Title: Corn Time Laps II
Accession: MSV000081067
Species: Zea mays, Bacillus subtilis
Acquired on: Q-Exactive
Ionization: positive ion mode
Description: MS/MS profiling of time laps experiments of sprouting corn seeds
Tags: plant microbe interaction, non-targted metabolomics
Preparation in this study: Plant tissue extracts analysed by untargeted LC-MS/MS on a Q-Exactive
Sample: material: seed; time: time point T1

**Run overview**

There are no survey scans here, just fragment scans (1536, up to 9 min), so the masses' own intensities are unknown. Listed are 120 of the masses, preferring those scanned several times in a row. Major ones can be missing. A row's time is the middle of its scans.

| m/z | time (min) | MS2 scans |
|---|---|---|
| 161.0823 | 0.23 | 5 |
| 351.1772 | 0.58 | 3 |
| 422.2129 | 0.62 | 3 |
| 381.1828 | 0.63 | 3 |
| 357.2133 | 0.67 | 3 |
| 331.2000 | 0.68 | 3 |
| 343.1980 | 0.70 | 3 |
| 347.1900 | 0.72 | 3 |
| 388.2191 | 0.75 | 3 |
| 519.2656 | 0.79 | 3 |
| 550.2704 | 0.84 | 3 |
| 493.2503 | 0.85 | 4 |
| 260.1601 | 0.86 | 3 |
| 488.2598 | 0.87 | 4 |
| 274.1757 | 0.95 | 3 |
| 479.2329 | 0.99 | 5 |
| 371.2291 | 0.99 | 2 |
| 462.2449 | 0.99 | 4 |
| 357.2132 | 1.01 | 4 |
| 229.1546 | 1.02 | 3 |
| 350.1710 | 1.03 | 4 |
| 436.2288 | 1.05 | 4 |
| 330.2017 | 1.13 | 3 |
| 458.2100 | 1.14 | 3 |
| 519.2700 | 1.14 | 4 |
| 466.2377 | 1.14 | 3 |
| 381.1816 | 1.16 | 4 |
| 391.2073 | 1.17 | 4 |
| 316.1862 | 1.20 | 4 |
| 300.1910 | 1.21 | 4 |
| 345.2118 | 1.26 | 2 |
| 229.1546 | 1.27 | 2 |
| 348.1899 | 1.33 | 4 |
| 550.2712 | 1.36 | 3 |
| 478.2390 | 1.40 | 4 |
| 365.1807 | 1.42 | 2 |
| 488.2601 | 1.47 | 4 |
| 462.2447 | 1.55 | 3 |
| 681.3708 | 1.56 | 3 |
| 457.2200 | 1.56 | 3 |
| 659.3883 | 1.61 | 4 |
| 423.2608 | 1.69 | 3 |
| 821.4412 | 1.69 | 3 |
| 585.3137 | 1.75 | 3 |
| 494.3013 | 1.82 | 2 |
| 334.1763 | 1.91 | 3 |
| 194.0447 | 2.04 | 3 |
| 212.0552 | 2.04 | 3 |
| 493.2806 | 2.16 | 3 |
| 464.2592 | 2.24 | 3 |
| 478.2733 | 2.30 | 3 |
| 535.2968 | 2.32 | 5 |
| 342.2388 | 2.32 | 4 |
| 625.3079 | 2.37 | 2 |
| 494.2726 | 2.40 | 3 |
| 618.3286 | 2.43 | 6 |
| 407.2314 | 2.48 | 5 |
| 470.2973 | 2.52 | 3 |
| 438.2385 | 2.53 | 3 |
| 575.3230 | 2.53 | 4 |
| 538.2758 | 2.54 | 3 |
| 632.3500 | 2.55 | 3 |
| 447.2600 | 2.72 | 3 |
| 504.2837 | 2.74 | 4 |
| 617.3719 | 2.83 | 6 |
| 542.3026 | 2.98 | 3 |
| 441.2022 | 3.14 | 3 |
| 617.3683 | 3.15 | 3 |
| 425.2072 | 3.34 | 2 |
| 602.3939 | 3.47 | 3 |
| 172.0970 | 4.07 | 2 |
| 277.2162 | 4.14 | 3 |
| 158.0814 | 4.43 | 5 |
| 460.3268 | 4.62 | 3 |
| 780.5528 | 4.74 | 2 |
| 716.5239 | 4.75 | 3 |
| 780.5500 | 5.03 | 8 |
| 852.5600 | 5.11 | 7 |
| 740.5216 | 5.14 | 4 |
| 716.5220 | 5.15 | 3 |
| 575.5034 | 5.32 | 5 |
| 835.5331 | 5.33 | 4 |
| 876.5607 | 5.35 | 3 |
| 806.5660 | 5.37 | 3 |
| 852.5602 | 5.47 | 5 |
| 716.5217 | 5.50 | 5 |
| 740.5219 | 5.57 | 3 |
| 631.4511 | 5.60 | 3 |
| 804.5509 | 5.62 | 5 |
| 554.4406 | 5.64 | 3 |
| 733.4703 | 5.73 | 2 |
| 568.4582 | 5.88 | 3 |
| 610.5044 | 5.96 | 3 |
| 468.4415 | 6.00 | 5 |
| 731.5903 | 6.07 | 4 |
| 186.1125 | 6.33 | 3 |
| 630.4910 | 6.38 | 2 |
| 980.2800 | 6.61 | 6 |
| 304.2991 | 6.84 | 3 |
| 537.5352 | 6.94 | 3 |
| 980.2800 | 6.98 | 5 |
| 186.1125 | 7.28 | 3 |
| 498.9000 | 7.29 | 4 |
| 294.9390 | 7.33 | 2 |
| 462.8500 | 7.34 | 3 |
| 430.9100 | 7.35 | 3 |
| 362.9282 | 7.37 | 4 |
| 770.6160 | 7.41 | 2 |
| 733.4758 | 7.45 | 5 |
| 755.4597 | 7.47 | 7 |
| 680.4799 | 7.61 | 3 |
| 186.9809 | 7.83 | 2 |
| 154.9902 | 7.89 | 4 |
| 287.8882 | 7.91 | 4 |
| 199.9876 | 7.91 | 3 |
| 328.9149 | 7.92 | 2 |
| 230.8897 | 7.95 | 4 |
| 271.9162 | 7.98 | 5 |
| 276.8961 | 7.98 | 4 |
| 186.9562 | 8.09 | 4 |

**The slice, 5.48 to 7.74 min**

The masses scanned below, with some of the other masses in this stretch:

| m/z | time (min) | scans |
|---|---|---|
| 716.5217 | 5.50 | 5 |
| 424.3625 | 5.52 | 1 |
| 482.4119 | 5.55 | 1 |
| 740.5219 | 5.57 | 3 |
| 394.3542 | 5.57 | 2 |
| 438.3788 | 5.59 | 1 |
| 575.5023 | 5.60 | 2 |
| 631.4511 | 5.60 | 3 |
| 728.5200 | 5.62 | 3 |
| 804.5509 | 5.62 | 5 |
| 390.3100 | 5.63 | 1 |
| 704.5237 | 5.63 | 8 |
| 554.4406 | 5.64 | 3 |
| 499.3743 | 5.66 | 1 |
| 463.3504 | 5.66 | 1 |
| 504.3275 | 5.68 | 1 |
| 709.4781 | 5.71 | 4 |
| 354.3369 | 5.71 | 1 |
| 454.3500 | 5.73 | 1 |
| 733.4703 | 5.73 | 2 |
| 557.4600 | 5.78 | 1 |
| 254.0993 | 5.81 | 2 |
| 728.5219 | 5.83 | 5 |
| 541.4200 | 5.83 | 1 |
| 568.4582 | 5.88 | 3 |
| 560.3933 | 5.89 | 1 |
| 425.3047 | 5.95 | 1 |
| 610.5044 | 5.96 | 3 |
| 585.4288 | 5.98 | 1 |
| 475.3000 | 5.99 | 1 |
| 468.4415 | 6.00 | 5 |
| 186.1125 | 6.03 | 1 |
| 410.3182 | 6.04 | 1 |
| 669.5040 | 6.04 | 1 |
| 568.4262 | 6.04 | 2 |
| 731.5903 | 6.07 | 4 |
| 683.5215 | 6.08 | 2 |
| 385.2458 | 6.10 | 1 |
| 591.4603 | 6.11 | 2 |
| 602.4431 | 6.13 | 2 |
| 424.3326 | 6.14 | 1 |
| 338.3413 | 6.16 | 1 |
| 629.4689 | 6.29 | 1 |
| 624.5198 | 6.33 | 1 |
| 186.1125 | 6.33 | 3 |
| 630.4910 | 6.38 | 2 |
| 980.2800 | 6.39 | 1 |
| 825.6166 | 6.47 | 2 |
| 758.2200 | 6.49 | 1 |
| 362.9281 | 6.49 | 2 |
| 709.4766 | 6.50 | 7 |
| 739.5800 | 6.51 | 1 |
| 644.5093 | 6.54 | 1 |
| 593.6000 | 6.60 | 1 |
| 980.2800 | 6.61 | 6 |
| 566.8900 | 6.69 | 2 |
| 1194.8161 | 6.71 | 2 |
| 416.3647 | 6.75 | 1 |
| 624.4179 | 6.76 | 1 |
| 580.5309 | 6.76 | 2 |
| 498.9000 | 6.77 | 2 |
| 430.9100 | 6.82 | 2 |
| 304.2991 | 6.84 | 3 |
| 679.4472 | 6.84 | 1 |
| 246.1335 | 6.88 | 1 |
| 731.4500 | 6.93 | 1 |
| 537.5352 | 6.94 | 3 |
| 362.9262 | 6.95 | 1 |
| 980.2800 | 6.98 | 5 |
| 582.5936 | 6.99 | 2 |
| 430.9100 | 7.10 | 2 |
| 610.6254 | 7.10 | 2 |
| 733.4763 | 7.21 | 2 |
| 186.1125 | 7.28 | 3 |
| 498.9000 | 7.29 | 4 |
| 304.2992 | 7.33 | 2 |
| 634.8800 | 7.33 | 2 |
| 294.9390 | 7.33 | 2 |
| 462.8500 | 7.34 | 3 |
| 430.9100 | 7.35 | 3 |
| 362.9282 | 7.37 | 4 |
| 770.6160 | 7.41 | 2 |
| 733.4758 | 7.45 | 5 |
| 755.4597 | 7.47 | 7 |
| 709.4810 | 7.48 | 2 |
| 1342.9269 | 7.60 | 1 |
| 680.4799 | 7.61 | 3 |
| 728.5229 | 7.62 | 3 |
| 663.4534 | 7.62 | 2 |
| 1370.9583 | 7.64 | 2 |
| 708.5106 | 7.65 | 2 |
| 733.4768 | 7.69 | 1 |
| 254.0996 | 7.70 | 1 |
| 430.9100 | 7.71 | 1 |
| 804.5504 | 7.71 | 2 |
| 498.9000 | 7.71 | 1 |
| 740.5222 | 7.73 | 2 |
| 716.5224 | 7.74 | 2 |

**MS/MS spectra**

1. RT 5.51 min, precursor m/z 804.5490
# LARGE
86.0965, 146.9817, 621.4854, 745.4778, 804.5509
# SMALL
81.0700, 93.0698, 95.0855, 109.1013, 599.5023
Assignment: A weak lead: PC 36:4, C44H80NO8P, [M+Na]+. Confidence 0.59.
Assigned peaks: 81.0700 = C6H9+; 86.0965 = C5H12N+; 93.0698 = C7H9+; 95.0855 = C7H11+; 109.1013 = C8H13+; 146.9817 = C2H5NaO4P+; 745.4778 = C41H71NaO8P+; 804.5509 = C44H80NNaO8P+ (precursor)

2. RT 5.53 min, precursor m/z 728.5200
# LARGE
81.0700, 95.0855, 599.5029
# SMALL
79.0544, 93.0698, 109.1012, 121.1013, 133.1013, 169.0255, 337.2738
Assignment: [M+NH4]+ of C40H71O8P; probably CCCCCC=CCC=CCCCCCCCC(=O)OCC(COP(=O)(O)OC)OC(=O)CCCCCCCC=CCC=CCCCCC or a near isomer. Confidence 0.74. Class: Glycerophospholipids.
Assigned peaks: 79.0544 = C6H7+; 81.0700 = C6H9+; 93.0698 = C7H9+; 95.0855 = C7H11+; 109.1012 = C8H13+; 121.1013 = C9H13+; 133.1013 = C10H13+; 169.0255 = C4H10O5P+; 337.2738 = C21H37O3+; 599.5029 = C39H67O4+

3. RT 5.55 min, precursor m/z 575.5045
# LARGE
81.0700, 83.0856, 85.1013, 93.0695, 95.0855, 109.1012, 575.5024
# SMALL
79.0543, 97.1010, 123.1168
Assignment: Ion C37H67O4+, likely [M+H-H2O]+ of C37H68O5; structure open. Confidence 0.83. Class: Glycerolipids. This scan alone may not settle the call.
Assigned peaks: 79.0543 = C6H7+; 81.0700 = C6H9+; 83.0856 = C6H11+; 85.1013 = C6H13+; 93.0695 = C7H9+; 95.0855 = C7H11+; 97.1010 = C7H13+; 109.1012 = C8H13+; 123.1168 = C9H15+; 575.5024 = C37H67O4+ (precursor)

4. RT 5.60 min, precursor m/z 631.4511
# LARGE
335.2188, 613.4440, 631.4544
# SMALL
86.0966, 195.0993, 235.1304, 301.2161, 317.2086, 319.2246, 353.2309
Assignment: Ion C36H64NaO7+, likely [M+Na]+ of C36H64O7; structure open. Confidence 0.89. Class: Fatty Acyls.
Assigned peaks: 195.0993 = C9H16NaO3+; 335.2188 = C18H32NaO4+; 613.4440 = C36H62NaO6+; 631.4544 = C36H64NaO7+ (precursor)

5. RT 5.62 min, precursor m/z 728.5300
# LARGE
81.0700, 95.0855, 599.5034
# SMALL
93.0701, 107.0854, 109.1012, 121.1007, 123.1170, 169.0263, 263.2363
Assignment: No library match. Candidate ion formulas, none certain: C40H74NO10+, score 0.41. By mass alone: 123.1170 C9H15+, 121.1007 C9H13+, 109.1012 C8H13+, 107.0854 C8H11+, 95.0855 C7H11+, 93.0701 C7H9+, 81.0700 C6H9+.

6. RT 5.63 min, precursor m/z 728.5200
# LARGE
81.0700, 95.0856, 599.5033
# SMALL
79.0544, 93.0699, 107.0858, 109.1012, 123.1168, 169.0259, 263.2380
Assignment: Ion formula probably C40H75NO8P+. Confidence 0.85. Class: Glycerophospholipids.
Assigned peaks: 79.0544 = C6H7+; 81.0700 = C6H9+; 93.0699 = C7H9+; 95.0856 = C7H11+; 107.0858 = C8H11+; 109.1012 = C8H13+; 123.1168 = C9H15+; 169.0259 = C4H10O5P+; 263.2380 = C18H31O+; 599.5033 = C39H67O4+

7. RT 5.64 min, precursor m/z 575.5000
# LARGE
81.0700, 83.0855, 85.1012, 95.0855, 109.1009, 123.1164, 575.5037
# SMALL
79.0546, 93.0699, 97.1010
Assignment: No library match. Candidate ion formulas, none certain: C32H67N2O6+, score 0.31; C37H67O4+, score 0.22. By mass alone: 123.1164 C9H15+, 109.1009 C8H13+, 97.1010 C7H13+, 95.0855 C7H11+, 93.0699 C7H9+, 85.1012 C6H13+, 83.0855 C6H11+, 81.0700 C6H9+, 79.0546 C6H7+.

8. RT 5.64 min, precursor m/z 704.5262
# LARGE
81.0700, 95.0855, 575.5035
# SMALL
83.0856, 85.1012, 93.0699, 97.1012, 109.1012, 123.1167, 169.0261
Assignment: Tentatively CCCCCC=CCC=CCCCCCCCC(=O)OC(COC(=O)CCCCCCCCCCCCCCC)COP(=O)(O)OC or a related isomer (C38H71O8P, [M+NH4]+). Confidence 0.55. Class: Glycerophospholipids.
Assigned peaks: 81.0700 = C6H9+; 83.0856 = C6H11+; 85.1012 = C6H13+; 95.0855 = C7H11+; 97.1012 = C7H13+; 109.1012 = C8H13+; 123.1167 = C9H15+; 169.0261 = C4H10O5P+; 575.5035 = C37H67O4+

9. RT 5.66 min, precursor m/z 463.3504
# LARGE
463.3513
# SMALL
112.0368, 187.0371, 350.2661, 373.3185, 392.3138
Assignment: Ion C25H48N2NaO4+, likely [M+Na]+ of C25H48N2O4; structure open. Confidence 0.98. Class: Carboxylic acids and derivatives.
Candidates for C25H48N2O4 [M+Na]+, with the chance of each: CCCCCCCCCCCCCCCC(=O)NC(C(=O)NC(C)C(=O)O)C(C)CC (in silico) (0.07); CCCCCCCCCCCCCCCC(=O)NC(CC(C)C)C(=O)NC(C)C(=O)O (in silico) (0.06); not listed (0.87)
Assigned peaks: 112.0368 = C3H7NNaO2+; 350.2661 = C19H37NNaO3+; 463.3513 = C25H48N2NaO4+ (precursor)

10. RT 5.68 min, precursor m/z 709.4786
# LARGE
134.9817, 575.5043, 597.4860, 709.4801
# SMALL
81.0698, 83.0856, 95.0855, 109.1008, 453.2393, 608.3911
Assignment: Ion C38H71NaO8P+, likely [M+Na]+ of C38H71O8P; structure open. Confidence 0.98. Class: Glycerophospholipids.
Assigned peaks: 81.0698 = C6H9+; 83.0856 = C6H11+; 95.0855 = C7H11+; 134.9817 = CH5NaO4P+; 709.4801 = C38H71NaO8P+ (precursor)

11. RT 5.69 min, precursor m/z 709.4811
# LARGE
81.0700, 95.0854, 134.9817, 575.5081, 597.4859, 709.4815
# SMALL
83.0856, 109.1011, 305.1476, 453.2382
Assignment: Ion C38H71NaO8P+, likely [M+Na]+ of C38H71O8P; structure open. Confidence 0.98. Class: Glycerophospholipids.
Assigned peaks: 81.0700 = C6H9+; 83.0856 = C6H11+; 95.0854 = C7H11+; 109.1011 = C8H13+; 134.9817 = CH5NaO4P+; 453.2382 = C22H39NaO6P+; 709.4815 = C38H71NaO8P+ (precursor)

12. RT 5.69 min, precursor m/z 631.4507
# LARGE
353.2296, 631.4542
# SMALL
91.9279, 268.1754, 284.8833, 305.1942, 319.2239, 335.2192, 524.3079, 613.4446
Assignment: Ion formula probably C36H64NaO7+. Confidence 0.73.
Assigned peaks: 305.1942 = C15H29O6+; 319.2239 = C18H32NaO3+; 613.4446 = C36H62NaO6+; 631.4542 = C36H64NaO7+ (precursor)

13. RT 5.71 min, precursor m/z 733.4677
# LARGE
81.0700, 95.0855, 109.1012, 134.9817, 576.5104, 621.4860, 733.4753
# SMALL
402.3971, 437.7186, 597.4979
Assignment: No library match. No formula scored well. By mass alone: 109.1012 C8H13+, 95.0855 C7H11+, 81.0700 C6H9+.

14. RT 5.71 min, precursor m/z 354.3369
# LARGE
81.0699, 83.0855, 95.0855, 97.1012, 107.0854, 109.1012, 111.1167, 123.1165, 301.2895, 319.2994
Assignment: Level 3: related to the [M+H]+ ion of a known compound, NCCCCCCCCCCCCCCCC(=O)C1CCCCC1, with +O (+15.9949 Da). Formula C22H43NO2, [M+H]+. The link is tentative.
Assigned peaks: 81.0699 = C6H9+; 83.0855 = C6H11+; 95.0855 = C7H11+; 97.1012 = C7H13+; 107.0854 = C8H11+; 109.1012 = C8H13+; 111.1167 = C8H15+; 123.1165 = C9H15+; 319.2994 = C22H39O+

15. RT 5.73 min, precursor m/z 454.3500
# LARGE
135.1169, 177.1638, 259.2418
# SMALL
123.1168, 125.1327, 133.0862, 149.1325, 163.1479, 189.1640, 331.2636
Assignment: Ion C26H48NO5+, likely [M+NH4]+ of C26H44O5; structure open. Confidence 0.96. Class: Prenol lipids.
Candidates for C26H44O5 [M+NH4]+, with the chance of each: CC(C)C1=CC2CCC3C(C)(C(=O)OCCOCCOCCO)CCCC3(C)C2CC1 (in silico) (0.12); not listed (0.88)
Assigned peaks: 125.1327 = C9H17+; 135.1169 = C10H15+; 163.1479 = C12H19+; 177.1638 = C13H21+; 189.1640 = C14H21+; 259.2418 = C19H31+

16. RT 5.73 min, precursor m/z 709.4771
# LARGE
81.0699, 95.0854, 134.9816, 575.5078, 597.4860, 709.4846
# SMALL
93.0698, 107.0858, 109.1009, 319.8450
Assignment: Ion C38H71NaO8P+, likely [M+Na]+ of C38H71O8P; structure open. Confidence 0.99. Class: Glycerophospholipids.
Assigned peaks: 81.0699 = C6H9+; 93.0698 = C7H9+; 95.0854 = C7H11+; 109.1009 = C8H13+; 134.9816 = CH5NaO4P+; 575.5078 = C37H67O4+; 709.4846 = C38H71NaO8P+ (precursor)

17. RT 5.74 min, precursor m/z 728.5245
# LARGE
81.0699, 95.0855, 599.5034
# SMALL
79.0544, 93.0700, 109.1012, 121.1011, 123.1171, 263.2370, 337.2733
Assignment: [M+NH4]+ of C40H71O8P; probably CCCCCC=CCC=CCCCCCCCC(=O)OCC(COP(=O)(O)OC)OC(=O)CCCCCCCC=CCC=CCCCCC or a near isomer. Confidence 0.74. Class: Glycerophospholipids.
Assigned peaks: 79.0544 = C6H7+; 81.0699 = C6H9+; 93.0700 = C7H9+; 95.0855 = C7H11+; 109.1012 = C8H13+; 121.1011 = C9H13+; 123.1171 = C9H15+; 263.2370 = C18H31O+; 337.2733 = C21H37O3+; 599.5034 = C39H67O4+

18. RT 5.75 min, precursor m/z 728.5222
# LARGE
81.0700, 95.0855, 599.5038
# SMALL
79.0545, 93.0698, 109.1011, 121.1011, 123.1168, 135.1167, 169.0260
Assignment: [M+NH4]+ of C40H71O8P; probably CCCCCC=CCC=CCCCCCCCC(=O)OCC(COP(=O)(O)OC)OC(=O)CCCCCCCC=CCC=CCCCCC or a near isomer. Confidence 0.74. Class: Glycerophospholipids.
Assigned peaks: 79.0545 = C6H7+; 81.0700 = C6H9+; 93.0698 = C7H9+; 95.0855 = C7H11+; 109.1011 = C8H13+; 121.1011 = C9H13+; 123.1168 = C9H15+; 135.1167 = C10H15+; 169.0260 = C4H10O5P+; 599.5038 = C39H67O4+

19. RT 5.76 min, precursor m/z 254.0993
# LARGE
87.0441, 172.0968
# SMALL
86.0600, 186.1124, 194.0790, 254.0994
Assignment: Tentatively 2-[acetyl(2-acetyloxyethyl)amino]ethyl acetate, CC(=O)OCCN(CCOC(C)=O)C(C)=O (C10H17NO5, [M+Na]+). Confidence 0.65. Class: Carboxylic acids and derivatives.
Candidates for C10H17NO5 [M+Na]+, with the chance of each: 2-[acetyl(2-acetyloxyethyl)amino]ethyl acetate, CC(=O)OCCN(CCOC(C)=O)C(C)=O (0.65); not listed (0.35)
Assigned peaks: 87.0441 = C4H7O2+; 172.0968 = C8H14NO3+; 194.0790 = C8H13NNaO3+; 254.0994 = C10H17NNaO5+ (precursor)

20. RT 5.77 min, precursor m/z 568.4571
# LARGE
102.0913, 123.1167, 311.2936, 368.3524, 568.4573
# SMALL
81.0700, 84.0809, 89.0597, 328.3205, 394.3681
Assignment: Ion C33H62NO6+, likely [M+H]+ of C33H61NO6; structure open. Confidence 0.97. Class: Fatty Acyls.
Candidates for C33H61NO6 [M+H]+, with the chance of each: CCCCCCCCCCCCCCCCCC(=O)OCCN1C(C)(C)CC(OC(=O)CCC(=O)O)CC1(C)C (in silico) (0.22); not listed (0.78)
Assigned peaks: 81.0700 = C6H9+; 84.0809 = C5H10N+; 102.0913 = C5H12NO+; 123.1167 = C9H15+; 311.2936 = C20H39O2+; 368.3524 = C23H46NO2+; 394.3681 = C25H48NO2+; 568.4573 = C33H62NO6+ (precursor)

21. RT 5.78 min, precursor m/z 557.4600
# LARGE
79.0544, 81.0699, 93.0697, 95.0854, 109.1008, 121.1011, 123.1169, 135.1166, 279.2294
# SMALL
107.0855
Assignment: Composition C36H61O4+; not identified further. Confidence 1.00. Class: Fatty Acyls.
Assigned peaks: 79.0544 = C6H7+; 81.0699 = C6H9+; 93.0697 = C7H9+; 95.0854 = C7H11+; 107.0855 = C8H11+; 109.1008 = C8H13+; 121.1011 = C9H13+; 123.1169 = C9H15+; 135.1166 = C10H15+

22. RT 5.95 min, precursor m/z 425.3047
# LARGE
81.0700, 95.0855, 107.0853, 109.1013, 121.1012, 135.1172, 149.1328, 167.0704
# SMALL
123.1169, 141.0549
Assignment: Ion C28H41O3+, likely [M+H]+ of C28H40O3; structure open. Confidence 0.91. Class: Prenol lipids.
Candidates for C28H40O3 [M+H]+, with the chance of each: COC1=CC(=O)C(C)=C(CC=C(C)CCC=C(C)CCC=C(C)CCC=C(C)C)C1=O (0.45); COC1=CC(=O)C(CC=C(C)CCC=C(C)CCC=C(C)CCC=C(C)C)=C(C)C1=O (in silico) (0.03); not listed (0.52)
Assigned peaks: 81.0700 = C6H9+; 95.0855 = C7H11+; 107.0853 = C8H11+; 109.1013 = C8H13+; 121.1012 = C9H13+; 123.1169 = C9H15+; 135.1172 = C10H15+; 141.0549 = C7H9O3+; 149.1328 = C11H17+; 167.0704 = C9H11O3+

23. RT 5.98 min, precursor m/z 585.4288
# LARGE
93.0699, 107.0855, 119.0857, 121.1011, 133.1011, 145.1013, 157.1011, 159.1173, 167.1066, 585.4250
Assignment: Tentative: Antheraxanthin (C40H56O3, [M+H]+), C1(C)(C)CC(O)CC(C)=C1C=CC(C)=CC=CC(C)=CC=CC=C(C)C=CC=C(C)C=CC12OC1(C)CC(O)CC2(C)C, or a close isomer. Class: Lipids and lipid-like molecules > Prenol lipids.
Assigned peaks: 93.0699 = C7H9+; 107.0855 = C8H11+; 119.0857 = C9H11+; 121.1011 = C9H13+; 133.1011 = C10H13+; 145.1013 = C11H13+; 157.1011 = C12H13+; 159.1173 = C12H15+; 585.4250 = C40H57O3+ (precursor)

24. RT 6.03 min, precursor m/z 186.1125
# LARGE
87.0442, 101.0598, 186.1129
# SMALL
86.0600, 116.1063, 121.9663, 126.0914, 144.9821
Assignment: Composition C9H16NO3+; not identified further. Confidence 0.99.
Assigned peaks: 87.0442 = C4H7O2+; 101.0598 = C5H9O2+; 186.1129 = C9H16NO3+ (precursor)

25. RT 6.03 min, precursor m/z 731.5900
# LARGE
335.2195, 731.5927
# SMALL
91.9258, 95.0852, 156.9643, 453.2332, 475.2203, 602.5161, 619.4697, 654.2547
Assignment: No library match. No formula scored well. By mass alone: 95.0852 C7H11+.

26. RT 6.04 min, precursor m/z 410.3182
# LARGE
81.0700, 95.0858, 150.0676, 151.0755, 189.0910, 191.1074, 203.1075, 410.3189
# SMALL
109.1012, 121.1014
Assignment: Formula only (level 4): ion C28H42O2+; adduct uncertain.
Assigned peaks: 81.0700 = C6H9+; 95.0858 = C7H11+; 109.1012 = C8H13+; 121.1014 = C9H13+; 150.0676 = C9H10O2+•; 151.0755 = C9H11O2+; 189.0910 = C12H13O2+; 191.1074 = C12H15O2+; 203.1075 = C13H15O2+; 410.3189 = C28H42O2+ (precursor)

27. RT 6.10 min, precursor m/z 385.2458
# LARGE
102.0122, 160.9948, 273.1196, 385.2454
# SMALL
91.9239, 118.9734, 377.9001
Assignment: Ion C19H37N4S2+, likely [M+H]+ of C19H36N4S2; structure open. Confidence 0.83.
Candidates for C19H36N4S2 [M+H]+, with the chance of each: 4,6-bis(octylsulfanyl)-1,3,5-triazin-2-amine, CCCCCCCCSc1nc(N)nc(SCCCCCCCC)n1 (0.23); 6-(dioctylamino)-1H-1,3,5-triazine-2,4-dithione, CCCCCCCCN(CCCCCCCC)c1nc(=S)[nH]c(=S)[nH]1 (0.09); CCCCC(CC)CSc1nc(N)nc(SCC(CC)CCCC)n1 (in silico) (0.07); 6-[bis(2-ethylhexyl)amino]-1H-1,3,5-triazine-2,4-dithione, CCCCC(CC)CN(CC(CC)CCCC)c1nc(=S)[nH]c(=S)[nH]1 (0.03); not listed (0.58)
Assigned peaks: 118.9734 = C2H3N2S2+; 273.1196 = C11H21N4S2+; 385.2454 = C19H37N4S2+ (precursor)

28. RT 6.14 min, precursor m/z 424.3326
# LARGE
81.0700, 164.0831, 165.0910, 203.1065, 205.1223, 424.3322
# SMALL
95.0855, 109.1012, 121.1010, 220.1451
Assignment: Precursor ion composition C29H44O2+; no structure assigned.
Assigned peaks: 81.0700 = C6H9+; 95.0855 = C7H11+; 109.1012 = C8H13+; 121.1010 = C9H13+; 164.0831 = C10H12O2+•; 165.0910 = C10H13O2+; 203.1065 = C13H15O2+; 205.1223 = C13H17O2+; 424.3322 = C29H44O2+ (precursor)

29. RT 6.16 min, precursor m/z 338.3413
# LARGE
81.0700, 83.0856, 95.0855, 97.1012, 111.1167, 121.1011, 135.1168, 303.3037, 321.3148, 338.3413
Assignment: Ion C22H44NO+, likely [M+H]+ of C22H43NO; structure open. Confidence 0.97. Class: Fatty Acyls.
Assigned peaks: 81.0700 = C6H9+; 83.0856 = C6H11+; 95.0855 = C7H11+; 97.1012 = C7H13+; 111.1167 = C8H15+; 121.1011 = C9H13+; 135.1168 = C10H15+; 303.3037 = C22H39+; 321.3148 = C22H41O+; 338.3413 = C22H44NO+ (precursor)

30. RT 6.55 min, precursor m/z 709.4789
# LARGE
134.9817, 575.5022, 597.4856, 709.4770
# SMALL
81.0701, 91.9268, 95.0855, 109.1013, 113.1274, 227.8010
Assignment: Ion C38H71NaO8P+, likely [M+Na]+ of C38H71O8P; structure open. Confidence 0.97. Class: Glycerophospholipids.
Assigned peaks: 81.0701 = C6H9+; 95.0855 = C7H11+; 109.1013 = C8H13+; 134.9817 = CH5NaO4P+; 709.4770 = C38H71NaO8P+ (precursor)

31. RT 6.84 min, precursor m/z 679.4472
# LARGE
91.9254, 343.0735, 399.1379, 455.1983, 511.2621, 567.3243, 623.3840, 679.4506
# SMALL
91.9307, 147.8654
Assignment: Ion C42H64O5P+, likely [M+H]+ of C42H63O5P; structure open. Confidence 0.78. Class: Organic phosphoric acids and derivatives.
Assigned peaks: 399.1379 = C22H24O5P+; 455.1983 = C26H32O5P+; 511.2621 = C30H40O5P+; 567.3243 = C34H48O5P+; 623.3840 = C38H56O5P+; 679.4506 = C42H64O5P+ (precursor)

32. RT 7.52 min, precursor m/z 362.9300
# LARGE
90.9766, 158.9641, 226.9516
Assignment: Reads as salt cluster ion. Confidence 0.97.

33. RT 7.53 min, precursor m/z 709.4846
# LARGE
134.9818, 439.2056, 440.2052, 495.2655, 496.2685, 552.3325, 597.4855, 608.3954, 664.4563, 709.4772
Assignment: Ion formula probably C40H70O8P+. This scan alone may not settle the call. Some main peaks are unassigned, so the spectrum may be mixed.

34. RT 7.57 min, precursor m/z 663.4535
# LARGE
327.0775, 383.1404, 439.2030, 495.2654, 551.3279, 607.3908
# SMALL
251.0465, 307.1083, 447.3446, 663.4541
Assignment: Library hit: Tris(2,4-di-tert-butylphenyl)phosphate; C42H63O4P; [M+H]+; CC(C)(C)c1cc(C(C)(C)C)ccc1OP(=O)(Oc1ccc(C(C)(C)C)cc1C(C)(C)C)Oc1ccc(C(C)(C)C)cc1C(C)(C)C. Stereochemistry is not determined. Compound class: Organic acids and derivatives > Organic phosphoric acids and derivatives.
Assigned peaks: 383.1404 = C22H24O4P+; 439.2030 = C26H32O4P+; 495.2654 = C30H40O4P+; 551.3279 = C34H48O4P+; 607.3908 = C38H56O4P+; 663.4541 = C42H64O4P+ (precursor)

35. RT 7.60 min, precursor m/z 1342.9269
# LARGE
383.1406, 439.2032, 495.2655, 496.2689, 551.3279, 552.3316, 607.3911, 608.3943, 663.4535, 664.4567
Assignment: Elutes with scan 34, and together they fit one molecule, C42H63O4P, as [M+H]+ there and [2M+NH4]+ here. The ion is then C84H130NO8P2+.

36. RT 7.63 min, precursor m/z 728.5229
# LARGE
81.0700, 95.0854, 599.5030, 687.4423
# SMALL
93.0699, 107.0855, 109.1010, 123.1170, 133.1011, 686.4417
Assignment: Ion formula probably C40H75NO8P+. This scan alone may not settle the call. Confidence 0.75.
Assigned peaks: 81.0700 = C6H9+; 93.0699 = C7H9+; 95.0854 = C7H11+; 107.0855 = C8H11+; 109.1010 = C8H13+; 123.1170 = C9H15+; 133.1011 = C10H13+; 599.5030 = C39H67O4+

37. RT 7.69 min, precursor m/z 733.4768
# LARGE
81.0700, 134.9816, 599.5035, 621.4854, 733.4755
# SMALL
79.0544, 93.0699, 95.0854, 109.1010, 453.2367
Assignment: Ion formula probably C40H71NaO8P+. Confidence 0.76. Class: Glycerophospholipids.
Assigned peaks: 79.0544 = C6H7+; 81.0700 = C6H9+; 93.0699 = C7H9+; 95.0854 = C7H11+; 109.1010 = C8H13+; 134.9816 = CH5NaO4P+; 733.4755 = C40H71NaO8P+ (precursor)

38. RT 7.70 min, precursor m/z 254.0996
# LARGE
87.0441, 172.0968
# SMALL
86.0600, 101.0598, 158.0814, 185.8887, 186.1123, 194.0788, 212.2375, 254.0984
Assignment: Tentatively 2-[acetyl(2-acetyloxyethyl)amino]ethyl acetate, CC(=O)OCCN(CCOC(C)=O)C(C)=O (C10H17NO5, [M+Na]+). Confidence 0.65. Class: Carboxylic acids and derivatives.
Candidates for C10H17NO5 [M+Na]+, with the chance of each: 2-[acetyl(2-acetyloxyethyl)amino]ethyl acetate, CC(=O)OCCN(CCOC(C)=O)C(C)=O (0.65); not listed (0.35)
Assigned peaks: 87.0441 = C4H7O2+; 101.0598 = C5H9O2+; 172.0968 = C8H14NO3+; 186.1123 = C9H16NO3+; 194.0788 = C8H13NNaO3+; 254.0984 = C10H17NNaO5+ (precursor)

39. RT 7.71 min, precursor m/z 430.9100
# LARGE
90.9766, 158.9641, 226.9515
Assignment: Reads as salt cluster ion. Confidence 0.80.

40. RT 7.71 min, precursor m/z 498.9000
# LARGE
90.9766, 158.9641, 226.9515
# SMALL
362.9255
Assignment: Reads as salt cluster ion. Confidence 0.96.

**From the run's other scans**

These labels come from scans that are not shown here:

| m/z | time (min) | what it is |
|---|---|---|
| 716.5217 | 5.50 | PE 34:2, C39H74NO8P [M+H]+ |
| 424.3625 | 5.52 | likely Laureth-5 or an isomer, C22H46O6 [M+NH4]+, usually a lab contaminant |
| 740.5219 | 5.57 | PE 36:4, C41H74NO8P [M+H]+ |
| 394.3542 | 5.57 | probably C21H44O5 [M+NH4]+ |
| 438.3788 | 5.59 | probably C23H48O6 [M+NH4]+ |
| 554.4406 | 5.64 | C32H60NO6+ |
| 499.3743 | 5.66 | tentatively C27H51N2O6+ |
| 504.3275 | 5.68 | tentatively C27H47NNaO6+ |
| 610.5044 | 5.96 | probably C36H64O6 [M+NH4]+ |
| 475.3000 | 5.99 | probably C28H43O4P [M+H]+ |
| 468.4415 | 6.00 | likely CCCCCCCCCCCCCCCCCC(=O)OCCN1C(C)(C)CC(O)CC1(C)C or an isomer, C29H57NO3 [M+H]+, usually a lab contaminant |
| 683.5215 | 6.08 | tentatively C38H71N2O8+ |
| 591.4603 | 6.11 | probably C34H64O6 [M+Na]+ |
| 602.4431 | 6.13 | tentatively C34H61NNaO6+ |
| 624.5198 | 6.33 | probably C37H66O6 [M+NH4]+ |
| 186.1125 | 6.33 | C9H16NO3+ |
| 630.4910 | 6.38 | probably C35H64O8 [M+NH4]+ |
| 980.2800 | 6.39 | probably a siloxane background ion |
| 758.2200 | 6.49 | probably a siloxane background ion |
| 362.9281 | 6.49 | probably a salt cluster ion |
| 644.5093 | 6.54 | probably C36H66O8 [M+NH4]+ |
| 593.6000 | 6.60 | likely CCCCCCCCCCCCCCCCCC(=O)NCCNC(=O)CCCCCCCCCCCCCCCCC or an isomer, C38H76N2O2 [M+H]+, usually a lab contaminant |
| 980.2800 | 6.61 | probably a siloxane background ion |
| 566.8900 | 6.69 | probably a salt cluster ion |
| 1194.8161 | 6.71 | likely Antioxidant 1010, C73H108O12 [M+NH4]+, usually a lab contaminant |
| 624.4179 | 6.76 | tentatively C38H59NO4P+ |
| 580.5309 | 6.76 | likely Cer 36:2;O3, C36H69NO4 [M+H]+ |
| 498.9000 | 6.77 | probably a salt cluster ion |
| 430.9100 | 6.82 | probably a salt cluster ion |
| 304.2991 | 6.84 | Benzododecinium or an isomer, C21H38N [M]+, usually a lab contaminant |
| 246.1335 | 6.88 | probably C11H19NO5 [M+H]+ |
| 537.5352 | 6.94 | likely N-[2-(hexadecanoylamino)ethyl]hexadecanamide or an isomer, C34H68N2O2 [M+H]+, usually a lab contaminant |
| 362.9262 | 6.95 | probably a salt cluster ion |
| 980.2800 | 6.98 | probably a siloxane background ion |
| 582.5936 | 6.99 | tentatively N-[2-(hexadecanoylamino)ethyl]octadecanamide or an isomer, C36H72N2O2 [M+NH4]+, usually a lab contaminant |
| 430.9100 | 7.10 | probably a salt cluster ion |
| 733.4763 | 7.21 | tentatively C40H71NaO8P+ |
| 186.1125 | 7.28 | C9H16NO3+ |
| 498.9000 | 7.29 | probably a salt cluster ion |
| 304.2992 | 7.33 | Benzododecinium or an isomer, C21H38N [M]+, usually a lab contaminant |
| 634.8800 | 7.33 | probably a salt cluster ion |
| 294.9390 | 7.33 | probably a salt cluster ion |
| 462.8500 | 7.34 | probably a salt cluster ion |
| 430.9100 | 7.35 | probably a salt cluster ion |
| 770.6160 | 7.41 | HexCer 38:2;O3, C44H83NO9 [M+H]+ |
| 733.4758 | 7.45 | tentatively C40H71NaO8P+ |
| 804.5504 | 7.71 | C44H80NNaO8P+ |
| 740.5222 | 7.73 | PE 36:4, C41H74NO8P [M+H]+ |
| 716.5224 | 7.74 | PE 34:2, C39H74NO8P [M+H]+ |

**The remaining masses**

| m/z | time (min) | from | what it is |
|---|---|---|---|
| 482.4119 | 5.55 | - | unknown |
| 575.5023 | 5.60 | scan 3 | probably C37H68O5 [M+H-H2O]+ |
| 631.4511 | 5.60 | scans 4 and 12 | probably C36H64O7 [M+Na]+ |
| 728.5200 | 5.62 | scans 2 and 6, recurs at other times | likely CCCCCC=CCC=CCCCCCCCC(=O)OCC(COP(=O)(O)OC)OC(=O)CCCCCCCC=CCC=CCCCCC or an isomer, C40H71O8P [M+NH4]+ (perhaps background, or a peak's tail) |
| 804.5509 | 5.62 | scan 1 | tentatively PC 36:4, C44H80NO8P [M+Na]+ |
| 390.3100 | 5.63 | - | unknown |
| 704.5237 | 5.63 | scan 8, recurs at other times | tentatively CCCCCC=CCC=CCCCCCCCC(=O)OC(COC(=O)CCCCCCCCCCCCCCC)COP(=O)(O)OC or an isomer, C38H71O8P [M+NH4]+ (perhaps background, or a peak's tail) |
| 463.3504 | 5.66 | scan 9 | probably C25H48N2O4 [M+Na]+ |
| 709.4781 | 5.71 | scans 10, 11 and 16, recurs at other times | probably C38H71O8P [M+Na]+ (perhaps background, or a peak's tail) |
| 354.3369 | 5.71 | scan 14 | probably C22H43NO2 [M+H]+ |
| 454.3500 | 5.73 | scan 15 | probably C26H44O5 [M+NH4]+ |
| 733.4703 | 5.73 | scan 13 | unknown |
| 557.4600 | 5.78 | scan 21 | C36H61O4+ |
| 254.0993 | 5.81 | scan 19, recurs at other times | tentatively 2-[acetyl(2-acetyloxyethyl)amino]ethyl acetate, C10H17NO5 [M+Na]+, usually a lab contaminant (perhaps background, or a peak's tail) |
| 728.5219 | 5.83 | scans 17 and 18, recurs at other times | likely CCCCCC=CCC=CCCCCCCCC(=O)OCC(COP(=O)(O)OC)OC(=O)CCCCCCCC=CCC=CCCCCC or an isomer, C40H71O8P [M+NH4]+ (perhaps background, or a peak's tail) |
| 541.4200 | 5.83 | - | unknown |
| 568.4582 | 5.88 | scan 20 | probably C33H61NO6 [M+H]+ |
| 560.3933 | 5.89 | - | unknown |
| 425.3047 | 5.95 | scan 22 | probably C28H40O3 [M+H]+ |
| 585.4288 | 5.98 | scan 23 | tentatively Antheraxanthin or an isomer, C40H56O3 [M+H]+ |
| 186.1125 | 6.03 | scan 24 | C9H16NO3+ |
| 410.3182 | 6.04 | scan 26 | C28H42O2+ |
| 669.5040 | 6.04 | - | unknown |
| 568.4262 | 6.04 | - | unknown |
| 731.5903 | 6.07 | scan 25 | unknown |
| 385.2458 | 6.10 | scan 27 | probably C19H36N4S2 [M+H]+ |
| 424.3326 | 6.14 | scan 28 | C29H44O2+ |
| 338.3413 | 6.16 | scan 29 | probably C22H43NO [M+H]+ |
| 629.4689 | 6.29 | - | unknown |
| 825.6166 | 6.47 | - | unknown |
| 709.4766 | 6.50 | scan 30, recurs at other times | probably C38H71O8P [M+Na]+ (perhaps background, or a peak's tail) |
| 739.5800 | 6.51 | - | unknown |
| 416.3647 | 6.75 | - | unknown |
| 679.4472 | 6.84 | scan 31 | probably C42H63O5P [M+H]+ |
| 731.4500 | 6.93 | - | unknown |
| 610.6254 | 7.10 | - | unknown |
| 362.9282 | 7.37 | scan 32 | probably a salt cluster ion |
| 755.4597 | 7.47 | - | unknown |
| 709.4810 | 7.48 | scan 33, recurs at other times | tentatively C40H70O8P+ (the spectrum may be mixed) (perhaps background, or a peak's tail) |
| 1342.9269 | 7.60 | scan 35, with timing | probably [2M+NH4]+ of the molecule that gives 663.4534 (putatively Tris(2,4-di-tert-butylphenyl)phosphate), usually a lab contaminant |
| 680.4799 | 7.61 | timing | probably [M+NH4]+ of the molecule that gives 663.4534 (putatively Tris(2,4-di-tert-butylphenyl)phosphate), usually a lab contaminant |
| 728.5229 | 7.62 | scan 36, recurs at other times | tentatively C40H75NO8P+ (perhaps background, or a peak's tail) |
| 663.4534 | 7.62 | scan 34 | putatively Tris(2,4-di-tert-butylphenyl)phosphate, C42H63O4P [M+H]+, usually a lab contaminant |
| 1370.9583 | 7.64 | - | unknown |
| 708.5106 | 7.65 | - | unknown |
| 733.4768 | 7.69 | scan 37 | tentatively C40H71NaO8P+ |
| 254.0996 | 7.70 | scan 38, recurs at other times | tentatively 2-[acetyl(2-acetyloxyethyl)amino]ethyl acetate, C10H17NO5 [M+Na]+, usually a lab contaminant (perhaps background, or a peak's tail) |
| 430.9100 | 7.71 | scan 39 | probably a salt cluster ion |
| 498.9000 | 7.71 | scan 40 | probably a salt cluster ion |

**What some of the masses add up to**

- At 7.62 min, 3 masses probably come from one molecule, putatively Tris(2,4-di-tert-butylphenyl)phosphate (C42H63O4P), usually a lab contaminant: 663.4534 [M+H]+, 680.4799 [M+NH4]+ and 1342.9269 [2M+NH4]+.